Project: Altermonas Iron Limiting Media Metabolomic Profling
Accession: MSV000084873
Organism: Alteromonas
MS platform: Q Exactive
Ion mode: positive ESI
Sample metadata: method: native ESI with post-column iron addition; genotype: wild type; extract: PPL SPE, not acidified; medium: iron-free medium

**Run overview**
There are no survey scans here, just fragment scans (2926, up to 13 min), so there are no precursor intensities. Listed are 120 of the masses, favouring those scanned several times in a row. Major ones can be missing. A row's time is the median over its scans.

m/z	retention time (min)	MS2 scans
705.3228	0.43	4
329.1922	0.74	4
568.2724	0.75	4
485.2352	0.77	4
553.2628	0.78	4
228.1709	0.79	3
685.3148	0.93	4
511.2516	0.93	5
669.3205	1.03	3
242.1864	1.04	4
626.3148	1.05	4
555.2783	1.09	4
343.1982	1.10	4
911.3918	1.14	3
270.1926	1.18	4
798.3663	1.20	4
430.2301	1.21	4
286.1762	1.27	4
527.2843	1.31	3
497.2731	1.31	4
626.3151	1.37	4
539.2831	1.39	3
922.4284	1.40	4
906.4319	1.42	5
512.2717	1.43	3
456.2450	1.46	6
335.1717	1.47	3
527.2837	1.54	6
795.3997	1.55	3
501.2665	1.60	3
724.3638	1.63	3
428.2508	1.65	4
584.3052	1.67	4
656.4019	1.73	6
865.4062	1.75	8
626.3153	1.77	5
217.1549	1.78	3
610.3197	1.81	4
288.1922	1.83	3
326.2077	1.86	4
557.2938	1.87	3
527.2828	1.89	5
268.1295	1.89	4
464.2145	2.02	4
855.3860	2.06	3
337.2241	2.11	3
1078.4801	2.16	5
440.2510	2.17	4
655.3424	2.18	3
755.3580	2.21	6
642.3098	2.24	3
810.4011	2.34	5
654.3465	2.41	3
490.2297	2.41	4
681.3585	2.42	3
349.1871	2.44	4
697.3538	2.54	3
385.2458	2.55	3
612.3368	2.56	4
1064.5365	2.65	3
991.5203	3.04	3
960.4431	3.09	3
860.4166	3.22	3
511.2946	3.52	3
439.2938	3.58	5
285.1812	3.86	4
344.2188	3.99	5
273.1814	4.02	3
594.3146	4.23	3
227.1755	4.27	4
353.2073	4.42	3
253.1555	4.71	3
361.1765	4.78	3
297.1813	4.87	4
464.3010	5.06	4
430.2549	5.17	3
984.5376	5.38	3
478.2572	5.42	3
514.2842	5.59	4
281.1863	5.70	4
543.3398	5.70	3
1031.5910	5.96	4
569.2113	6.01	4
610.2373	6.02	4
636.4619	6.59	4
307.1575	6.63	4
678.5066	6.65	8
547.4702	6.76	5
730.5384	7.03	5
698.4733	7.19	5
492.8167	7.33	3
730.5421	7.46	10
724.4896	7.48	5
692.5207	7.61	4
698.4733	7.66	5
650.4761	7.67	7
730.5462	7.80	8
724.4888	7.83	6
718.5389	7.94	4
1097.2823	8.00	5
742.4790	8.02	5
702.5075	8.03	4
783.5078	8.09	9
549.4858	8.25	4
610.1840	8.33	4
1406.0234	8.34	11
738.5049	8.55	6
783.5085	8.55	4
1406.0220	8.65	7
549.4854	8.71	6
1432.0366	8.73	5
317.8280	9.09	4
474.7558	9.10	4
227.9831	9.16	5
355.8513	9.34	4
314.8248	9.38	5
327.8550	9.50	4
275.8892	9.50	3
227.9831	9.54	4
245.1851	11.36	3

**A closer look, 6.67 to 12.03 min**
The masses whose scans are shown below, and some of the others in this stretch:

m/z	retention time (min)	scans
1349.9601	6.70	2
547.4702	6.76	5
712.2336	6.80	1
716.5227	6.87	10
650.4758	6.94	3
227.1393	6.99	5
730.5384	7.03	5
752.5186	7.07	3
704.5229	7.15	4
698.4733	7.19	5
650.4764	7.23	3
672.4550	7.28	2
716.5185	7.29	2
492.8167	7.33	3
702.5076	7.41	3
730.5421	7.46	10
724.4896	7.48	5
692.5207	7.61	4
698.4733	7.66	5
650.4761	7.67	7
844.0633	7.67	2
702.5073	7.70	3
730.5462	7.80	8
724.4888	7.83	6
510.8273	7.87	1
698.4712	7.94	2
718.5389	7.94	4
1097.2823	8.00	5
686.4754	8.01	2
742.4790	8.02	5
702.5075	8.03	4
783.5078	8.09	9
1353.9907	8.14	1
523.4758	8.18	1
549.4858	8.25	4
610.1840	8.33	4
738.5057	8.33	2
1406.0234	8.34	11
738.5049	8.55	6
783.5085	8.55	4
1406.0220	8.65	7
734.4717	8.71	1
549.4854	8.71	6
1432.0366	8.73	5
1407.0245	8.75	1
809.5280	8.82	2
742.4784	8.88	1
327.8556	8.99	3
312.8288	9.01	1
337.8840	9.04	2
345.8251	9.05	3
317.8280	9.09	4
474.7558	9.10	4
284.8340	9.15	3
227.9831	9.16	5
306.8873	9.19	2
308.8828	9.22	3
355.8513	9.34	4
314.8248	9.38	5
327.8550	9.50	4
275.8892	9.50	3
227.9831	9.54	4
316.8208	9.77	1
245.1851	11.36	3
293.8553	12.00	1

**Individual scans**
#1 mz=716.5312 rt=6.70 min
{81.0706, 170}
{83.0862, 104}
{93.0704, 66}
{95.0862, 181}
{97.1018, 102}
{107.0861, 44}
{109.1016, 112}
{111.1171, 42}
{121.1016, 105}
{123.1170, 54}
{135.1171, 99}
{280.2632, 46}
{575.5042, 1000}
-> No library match. Tentative formulas, best first: C39H74NO10+, score 0.80. Assuming C39H74NO10+: peaks explained: 575.5042 C37H67O4+, 280.2632 C18H34NO+, 135.1171 C10H15+, 123.1170 C9H15+, 121.1016 C9H13+, 111.1171 C8H15+, 109.1016 C8H13+, 107.0861 C8H11+, 97.1018 C7H13+, 95.0862 C7H11+, 93.0704 C7H9+, 83.0862 C6H11+, 81.0706 C6H9+.

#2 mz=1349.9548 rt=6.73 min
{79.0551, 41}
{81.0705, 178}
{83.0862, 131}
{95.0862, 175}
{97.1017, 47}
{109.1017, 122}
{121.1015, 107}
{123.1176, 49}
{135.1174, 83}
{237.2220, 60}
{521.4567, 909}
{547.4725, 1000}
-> Composition C70H140N2NaO16P2+; not identified further. Another ion of the same compound would help confirm this. Some main peaks are unassigned, so the spectrum may be mixed.

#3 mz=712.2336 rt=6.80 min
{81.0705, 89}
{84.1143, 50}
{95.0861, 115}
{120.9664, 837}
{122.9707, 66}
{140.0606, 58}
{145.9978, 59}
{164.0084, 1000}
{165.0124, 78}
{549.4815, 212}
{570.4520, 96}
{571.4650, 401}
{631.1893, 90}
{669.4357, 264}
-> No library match. No formula scored well. Small ions: 95.0861 C7H11+, 81.0705 C6H9+.

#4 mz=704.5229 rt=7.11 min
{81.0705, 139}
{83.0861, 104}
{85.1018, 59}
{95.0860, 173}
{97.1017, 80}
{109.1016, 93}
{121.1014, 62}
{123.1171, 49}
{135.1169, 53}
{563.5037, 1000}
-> [M+H]+ of PE 33:1, C38H74NO8P (rule-based lipid annotation). Only the total of carbons and double bonds is known.
Assigned peaks:
  81.0705 C6H9+
  83.0861 C6H11+
  85.1018 C6H13+
  95.0860 C7H11+
  97.1017 C7H13+
  109.1016 C8H13+
  121.1014 C9H13+
  123.1171 C9H15+
  135.1169 C10H15+
  563.5037 C36H67O4+ loss of C2H8NO4P

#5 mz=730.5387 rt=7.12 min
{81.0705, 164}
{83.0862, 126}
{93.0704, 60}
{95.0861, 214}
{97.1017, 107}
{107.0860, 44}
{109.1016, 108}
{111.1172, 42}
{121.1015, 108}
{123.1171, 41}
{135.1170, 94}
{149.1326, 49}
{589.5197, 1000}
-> Fragments are those of a phosphatidylethanolamine. Mass fits PE 35:2, C40H76NO8P, as [M+H]+. Only the total of carbons and double bonds is known.
Assigned peaks:
  81.0705 C6H9+
  83.0862 C6H11+
  93.0704 C7H9+
  95.0861 C7H11+
  97.1017 C7H13+
  107.0860 C8H11+
  109.1016 C8H13+
  111.1172 C8H15+
  121.1015 C9H13+
  123.1171 C9H15+
  135.1170 C10H15+
  149.1326 C11H17+
  589.5197 C38H69O4+ loss of C2H8NO4P

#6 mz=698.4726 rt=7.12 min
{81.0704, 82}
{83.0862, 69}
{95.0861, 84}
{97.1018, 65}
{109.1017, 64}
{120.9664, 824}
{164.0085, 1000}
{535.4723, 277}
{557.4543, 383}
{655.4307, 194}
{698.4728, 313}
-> C36H70NNaO8P+; most likely C36H70NO8P as [M+Na]+. No structure assigned. Likely class: Glycerophospholipids.
Assigned peaks:
  81.0704 C6H9+
  83.0862 C6H11+
  95.0861 C7H11+
  97.1018 C7H13+
  109.1017 C8H13+
  164.0085 C2H8NNaO4P+
  557.4543 C34H62NaO4+ loss of C2H8NO4P
  655.4307 C34H65NaO8P+ loss of C2H5N
  698.4728 precursor

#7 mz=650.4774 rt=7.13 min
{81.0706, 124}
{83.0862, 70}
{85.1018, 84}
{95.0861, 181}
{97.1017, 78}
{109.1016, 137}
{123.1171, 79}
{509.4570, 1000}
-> phosphatidylethanolamine; PE 29:0; C34H68NO8P; [M+H]+. Sum composition; the individual chains are not resolved.
Assigned peaks:
  81.0706 C6H9+
  83.0862 C6H11+
  85.1018 C6H13+
  95.0861 C7H11+
  97.1017 C7H13+
  109.1016 C8H13+
  123.1171 C9H15+
  509.4570 C32H61O4+ loss of C2H8NO4P

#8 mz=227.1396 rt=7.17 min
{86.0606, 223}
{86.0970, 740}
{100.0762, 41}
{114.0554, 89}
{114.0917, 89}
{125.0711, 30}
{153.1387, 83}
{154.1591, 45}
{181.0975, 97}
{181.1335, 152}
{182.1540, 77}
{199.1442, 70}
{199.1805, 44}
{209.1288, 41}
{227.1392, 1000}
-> C11H19N2O3+; most likely C11H18N2O3 as [M+H]+. No structure assigned. Likely class: Carboxylic acids and derivatives.
Assigned peaks:
  86.0606 C4H8NO+ loss of C7H11NO2
  86.0970 C5H12N+ loss of C6H7NO3
  100.0762 C5H10NO+ loss of C6H9NO2
  114.0554 C5H8NO2+ loss of C6H11NO
  114.0917 C6H12NO+ loss of C5H7NO2
  125.0711 C6H9N2O+ loss of C5H10O2
  153.1387 C9H17N2+ loss of C2H2O3
  181.0975 C9H13N2O2+ loss of C2H6O
  181.1335 C10H17N2O+ loss of CH2O2
  199.1442 C10H19N2O2+ loss of CO
  209.1288 C11H17N2O2+ loss of H2O
  227.1392 precursor
Structure candidates for C11H18N2O3 [M+H]+, most likely first:
  0.15 cyclo(L-Leu-L-4-Hyp), CC(C)CC1NC(=O)C2CC(O)CN2C1=O
  0.11 CC(C)CC1NC(=O)C2C(O)CCN2C1=O
  0.06 CCC(C)C1NC(=O)C2CC(O)CN2C1=O
  0.04 CCC(C)C1NC(=O)C2C(O)CCN2C1=O
  0.03 CC(C)CC1N=C(O)C2CCC(O)N2C1=O
  0.61 something else

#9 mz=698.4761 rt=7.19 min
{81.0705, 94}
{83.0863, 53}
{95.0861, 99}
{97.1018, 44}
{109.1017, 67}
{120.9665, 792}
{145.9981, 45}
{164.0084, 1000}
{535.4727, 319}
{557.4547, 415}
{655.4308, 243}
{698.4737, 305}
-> C36H70NNaO8P+; most likely C36H70NO8P as [M+Na]+. No structure assigned. Likely class: Glycerophospholipids.
Assigned peaks:
  81.0705 C6H9+
  83.0863 C6H11+
  95.0861 C7H11+
  97.1018 C7H13+
  109.1017 C8H13+
  145.9981 C2H6NNaO3P+
  164.0084 C2H8NNaO4P+
  535.4727 C34H63O4+ loss of C2H7NNaO4P
  557.4547 C34H62NaO4+ loss of C2H8NO4P
  655.4308 C34H65NaO8P+ loss of C2H5N
  698.4737 precursor

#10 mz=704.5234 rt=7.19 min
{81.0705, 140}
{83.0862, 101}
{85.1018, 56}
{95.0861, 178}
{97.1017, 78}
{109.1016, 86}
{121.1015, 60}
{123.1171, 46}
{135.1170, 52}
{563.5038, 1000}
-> [M+H]+ of PE 33:1, C38H74NO8P (rule-based lipid annotation). Only the total of carbons and double bonds is known.
Assigned peaks:
  81.0705 C6H9+
  83.0862 C6H11+
  85.1018 C6H13+
  95.0861 C7H11+
  97.1017 C7H13+
  109.1016 C8H13+
  121.1015 C9H13+
  123.1171 C9H15+
  135.1170 C10H15+
  563.5038 C36H67O4+ loss of C2H8NO4P

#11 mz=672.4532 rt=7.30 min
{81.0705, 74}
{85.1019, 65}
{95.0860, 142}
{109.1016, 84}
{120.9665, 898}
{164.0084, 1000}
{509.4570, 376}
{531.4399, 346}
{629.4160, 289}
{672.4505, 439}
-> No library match. No formula scored well. Small ions: 109.1016 C8H13+, 95.0860 C7H11+, 85.1019 C6H13+, 81.0705 C6H9+.

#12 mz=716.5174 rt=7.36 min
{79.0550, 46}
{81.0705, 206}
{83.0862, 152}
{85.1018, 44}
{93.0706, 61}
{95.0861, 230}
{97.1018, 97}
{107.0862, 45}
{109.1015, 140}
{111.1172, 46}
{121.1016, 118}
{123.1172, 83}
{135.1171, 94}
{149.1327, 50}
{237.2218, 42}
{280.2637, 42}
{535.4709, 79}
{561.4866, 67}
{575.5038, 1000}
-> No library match. No formula scored well. Small ions: 135.1171 C10H15+, 123.1172 C9H15+, 121.1016 C9H13+, 109.1015 C8H13+, 97.1018 C7H13+, 95.0861 C7H11+, 93.0706 C7H9+, 83.0862 C6H11+, 81.0705 C6H9+.

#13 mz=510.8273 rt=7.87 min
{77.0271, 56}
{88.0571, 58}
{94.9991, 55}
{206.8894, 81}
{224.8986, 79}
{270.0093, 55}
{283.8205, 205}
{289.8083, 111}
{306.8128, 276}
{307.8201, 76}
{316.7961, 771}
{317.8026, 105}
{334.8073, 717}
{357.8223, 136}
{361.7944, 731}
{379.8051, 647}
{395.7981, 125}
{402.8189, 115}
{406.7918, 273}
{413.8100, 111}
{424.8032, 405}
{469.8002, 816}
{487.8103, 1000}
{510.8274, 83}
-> Reads as inorganic or metal-containing ion.

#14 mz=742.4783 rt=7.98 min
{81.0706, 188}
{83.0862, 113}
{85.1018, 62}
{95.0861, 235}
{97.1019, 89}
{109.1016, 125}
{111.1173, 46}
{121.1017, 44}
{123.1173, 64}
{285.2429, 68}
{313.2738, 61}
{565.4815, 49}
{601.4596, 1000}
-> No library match. No formula scored well. Precursor loses C2H8NO4P to 601.4596. Small ions: 123.1173 C9H15+, 109.1016 C8H13+, 97.1019 C7H13+, 95.0861 C7H11+, 85.1018 C6H13+, 83.0862 C6H11+, 81.0706 C6H9+.

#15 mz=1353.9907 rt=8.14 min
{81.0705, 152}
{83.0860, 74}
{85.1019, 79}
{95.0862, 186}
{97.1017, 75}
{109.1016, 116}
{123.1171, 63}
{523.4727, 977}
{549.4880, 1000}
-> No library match. No formula scored well. Small ions: 123.1171 C9H15+, 109.1016 C8H13+, 97.1017 C7H13+, 95.0862 C7H11+, 85.1019 C6H13+, 83.0860 C6H11+, 81.0705 C6H9+.

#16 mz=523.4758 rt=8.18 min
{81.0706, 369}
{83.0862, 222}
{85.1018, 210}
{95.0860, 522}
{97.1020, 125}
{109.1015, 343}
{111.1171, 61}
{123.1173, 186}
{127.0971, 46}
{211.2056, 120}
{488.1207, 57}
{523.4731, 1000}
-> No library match. No formula scored well. Small ions: 123.1173 C9H15+, 111.1171 C8H15+, 109.1015 C8H13+, 95.0860 C7H11+, 85.1018 C6H13+, 83.0862 C6H11+, 81.0706 C6H9+.

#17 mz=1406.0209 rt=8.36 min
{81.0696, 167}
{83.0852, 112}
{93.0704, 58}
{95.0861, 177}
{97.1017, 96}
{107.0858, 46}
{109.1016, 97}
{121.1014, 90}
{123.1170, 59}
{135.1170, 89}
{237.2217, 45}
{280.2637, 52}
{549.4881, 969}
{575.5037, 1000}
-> Composition C74H148N2NaO16P2+; not identified further. Another ion of the same compound would help confirm this. Some main peaks are unassigned, so the spectrum may be mixed.

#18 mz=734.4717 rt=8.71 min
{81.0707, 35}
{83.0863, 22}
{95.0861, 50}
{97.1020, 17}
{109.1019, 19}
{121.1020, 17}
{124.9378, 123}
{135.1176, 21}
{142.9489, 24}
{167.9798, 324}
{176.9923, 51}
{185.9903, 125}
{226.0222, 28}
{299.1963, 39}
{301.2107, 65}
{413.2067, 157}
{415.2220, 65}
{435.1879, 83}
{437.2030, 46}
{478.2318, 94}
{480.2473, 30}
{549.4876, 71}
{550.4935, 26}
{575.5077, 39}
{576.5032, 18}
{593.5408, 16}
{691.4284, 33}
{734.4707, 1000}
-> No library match. No formula scored well. Small ions: 135.1176 C10H15+, 121.1020 C9H13+, 109.1019 C8H13+, 95.0861 C7H11+, 83.0863 C6H11+.

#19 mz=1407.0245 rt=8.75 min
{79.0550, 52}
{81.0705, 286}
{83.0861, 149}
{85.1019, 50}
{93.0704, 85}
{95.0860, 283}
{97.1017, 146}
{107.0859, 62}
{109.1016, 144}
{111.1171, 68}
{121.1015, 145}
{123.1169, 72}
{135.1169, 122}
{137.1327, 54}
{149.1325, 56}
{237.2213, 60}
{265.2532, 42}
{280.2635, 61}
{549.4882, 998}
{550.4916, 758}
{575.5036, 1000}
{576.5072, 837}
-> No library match. No formula scored well. Small ions: 149.1325 C11H17+, 137.1327 C10H17+, 135.1169 C10H15+, 123.1169 C9H15+, 121.1015 C9H13+, 111.1171 C8H15+, 109.1016 C8H13+, 107.0859 C8H11+, 97.1017 C7H13+, 95.0860 C7H11+, 93.0704 C7H9+, 85.1019 C6H13+, 83.0861 C6H11+, 81.0705 C6H9+, 79.0550 C6H7+.

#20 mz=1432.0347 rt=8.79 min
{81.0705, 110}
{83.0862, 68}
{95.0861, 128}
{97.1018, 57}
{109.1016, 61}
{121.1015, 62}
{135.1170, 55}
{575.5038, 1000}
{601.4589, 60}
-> Best ion formula, uncertain: C78H149N2O16P2+. Another ion of the same compound would help confirm this. Some main peaks are unassigned, so the spectrum may be mixed.

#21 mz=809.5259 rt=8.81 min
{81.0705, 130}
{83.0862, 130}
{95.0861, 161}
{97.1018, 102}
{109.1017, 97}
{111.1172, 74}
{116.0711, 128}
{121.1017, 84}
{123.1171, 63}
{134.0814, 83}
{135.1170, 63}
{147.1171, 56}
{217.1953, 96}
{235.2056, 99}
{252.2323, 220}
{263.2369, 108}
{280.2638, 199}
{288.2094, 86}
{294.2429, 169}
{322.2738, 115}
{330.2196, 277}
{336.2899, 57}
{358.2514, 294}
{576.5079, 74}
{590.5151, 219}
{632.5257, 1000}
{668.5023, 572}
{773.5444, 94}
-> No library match. No formula scored well. Small ions: 147.1171 C11H15+, 135.1170 C10H15+, 134.0814 C5H12NO3+, 123.1171 C9H15+, 121.1017 C9H13+, 116.0711 C5H10NO2+, 111.1172 C8H15+, 109.1017 C8H13+, 97.1018 C7H13+, 95.0861 C7H11+, 83.0862 C6H11+, 81.0705 C6H9+.

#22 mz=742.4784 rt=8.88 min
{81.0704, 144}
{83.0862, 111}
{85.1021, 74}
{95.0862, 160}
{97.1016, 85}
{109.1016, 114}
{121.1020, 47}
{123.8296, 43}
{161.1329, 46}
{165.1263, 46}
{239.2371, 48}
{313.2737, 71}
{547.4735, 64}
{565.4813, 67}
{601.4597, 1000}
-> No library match. No formula scored well. Precursor loses C2H8NO4P to 601.4597. Small ions: 109.1016 C8H13+, 97.1016 C7H13+, 95.0862 C7H11+, 83.0862 C6H11+, 81.0704 C6H9+.

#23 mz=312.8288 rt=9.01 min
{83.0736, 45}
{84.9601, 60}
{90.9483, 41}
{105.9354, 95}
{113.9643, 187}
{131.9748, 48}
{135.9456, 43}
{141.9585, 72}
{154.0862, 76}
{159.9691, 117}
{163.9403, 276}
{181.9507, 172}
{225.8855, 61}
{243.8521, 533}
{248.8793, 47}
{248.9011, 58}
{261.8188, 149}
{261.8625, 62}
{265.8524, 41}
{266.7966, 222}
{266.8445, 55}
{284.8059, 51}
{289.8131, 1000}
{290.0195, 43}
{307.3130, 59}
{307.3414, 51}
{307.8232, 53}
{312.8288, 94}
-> Reads as inorganic or metal-containing ion.

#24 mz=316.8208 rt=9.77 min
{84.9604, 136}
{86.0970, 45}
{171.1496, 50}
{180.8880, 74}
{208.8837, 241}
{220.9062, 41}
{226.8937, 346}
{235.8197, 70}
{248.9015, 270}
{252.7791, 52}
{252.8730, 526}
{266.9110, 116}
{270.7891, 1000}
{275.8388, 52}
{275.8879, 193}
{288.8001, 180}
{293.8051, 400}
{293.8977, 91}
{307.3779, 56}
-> Reads as inorganic or metal-containing ion.

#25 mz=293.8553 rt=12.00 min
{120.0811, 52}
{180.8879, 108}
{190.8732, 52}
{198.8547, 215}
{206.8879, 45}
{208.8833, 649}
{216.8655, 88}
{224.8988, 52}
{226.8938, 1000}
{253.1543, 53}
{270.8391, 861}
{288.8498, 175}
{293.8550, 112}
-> Reads as inorganic or metal-containing ion.

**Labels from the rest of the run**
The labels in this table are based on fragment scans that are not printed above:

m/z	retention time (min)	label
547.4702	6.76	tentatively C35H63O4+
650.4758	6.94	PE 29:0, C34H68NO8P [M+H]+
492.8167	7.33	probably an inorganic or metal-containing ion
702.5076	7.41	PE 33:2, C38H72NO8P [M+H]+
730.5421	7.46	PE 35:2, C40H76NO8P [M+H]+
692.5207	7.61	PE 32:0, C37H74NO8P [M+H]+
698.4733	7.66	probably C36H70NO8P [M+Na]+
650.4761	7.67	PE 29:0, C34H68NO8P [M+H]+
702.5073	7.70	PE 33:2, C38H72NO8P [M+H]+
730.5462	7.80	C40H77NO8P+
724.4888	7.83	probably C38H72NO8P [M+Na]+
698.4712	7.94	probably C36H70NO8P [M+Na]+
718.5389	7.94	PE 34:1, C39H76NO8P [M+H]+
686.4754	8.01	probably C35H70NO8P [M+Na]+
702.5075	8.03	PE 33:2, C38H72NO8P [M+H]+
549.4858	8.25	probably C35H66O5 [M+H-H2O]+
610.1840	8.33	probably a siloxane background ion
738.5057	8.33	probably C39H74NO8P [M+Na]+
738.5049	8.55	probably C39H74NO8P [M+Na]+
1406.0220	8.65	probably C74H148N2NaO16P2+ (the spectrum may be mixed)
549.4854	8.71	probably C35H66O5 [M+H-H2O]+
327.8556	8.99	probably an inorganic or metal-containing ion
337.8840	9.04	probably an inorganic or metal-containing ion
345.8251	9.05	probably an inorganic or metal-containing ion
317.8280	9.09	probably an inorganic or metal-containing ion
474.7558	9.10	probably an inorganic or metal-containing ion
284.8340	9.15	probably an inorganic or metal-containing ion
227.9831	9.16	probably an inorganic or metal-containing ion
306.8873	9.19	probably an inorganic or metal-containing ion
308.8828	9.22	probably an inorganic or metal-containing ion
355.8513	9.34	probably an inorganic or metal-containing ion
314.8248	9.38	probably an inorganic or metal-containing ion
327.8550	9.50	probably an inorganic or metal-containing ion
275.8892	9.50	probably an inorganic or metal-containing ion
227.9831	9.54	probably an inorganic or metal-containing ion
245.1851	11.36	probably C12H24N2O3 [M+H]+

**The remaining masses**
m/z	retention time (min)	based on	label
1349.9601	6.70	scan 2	probably C70H140N2NaO16P2+ (the spectrum may be mixed)
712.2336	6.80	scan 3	unlabelled
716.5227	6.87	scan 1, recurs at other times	unlabelled (perhaps background, or a peak's tail)
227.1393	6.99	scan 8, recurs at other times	probably C11H18N2O3 [M+H]+ (perhaps background, or a peak's tail)
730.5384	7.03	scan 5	PE 35:2, C40H76NO8P [M+H]+
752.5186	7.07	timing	probably [M+Na]+ of the molecule that gives 730.5384 (PE 35:2)
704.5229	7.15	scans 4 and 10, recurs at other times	PE 33:1, C38H74NO8P [M+H]+ (perhaps background, or a peak's tail)
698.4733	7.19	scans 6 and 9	probably C36H70NO8P [M+Na]+
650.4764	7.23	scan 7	PE 29:0, C34H68NO8P [M+H]+
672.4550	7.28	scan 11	unlabelled
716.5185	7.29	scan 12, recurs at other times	unlabelled (perhaps background, or a peak's tail)
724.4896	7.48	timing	probably [M+Na]+ of the molecule that gives 702.5076 (PE 33:2)
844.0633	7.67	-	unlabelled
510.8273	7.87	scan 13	probably an inorganic or metal-containing ion
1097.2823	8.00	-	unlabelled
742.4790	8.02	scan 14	unlabelled
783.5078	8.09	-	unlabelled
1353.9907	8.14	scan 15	unlabelled
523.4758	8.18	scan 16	unlabelled
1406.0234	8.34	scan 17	probably C74H148N2NaO16P2+ (the spectrum may be mixed)
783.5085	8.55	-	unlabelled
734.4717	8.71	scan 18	unlabelled
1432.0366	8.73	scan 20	tentatively C78H149N2O16P2+ (the spectrum may be mixed)
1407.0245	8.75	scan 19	unlabelled
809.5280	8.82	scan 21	unlabelled
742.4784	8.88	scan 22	unlabelled
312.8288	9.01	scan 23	probably an inorganic or metal-containing ion
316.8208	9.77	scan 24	probably an inorganic or metal-containing ion
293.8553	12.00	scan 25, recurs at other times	probably an inorganic or metal-containing ion (perhaps background, or a peak's tail)

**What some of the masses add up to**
- At 7.03 min, 2 masses probably come from one molecule, PE 35:2 (C40H76NO8P): 730.5384 [M+H]+ and 752.5186 [M+Na]+.
- At 7.41 min, 2 masses probably come from one molecule, PE 33:2 (C38H72NO8P): 702.5076 [M+H]+ and 724.4896 [M+Na]+.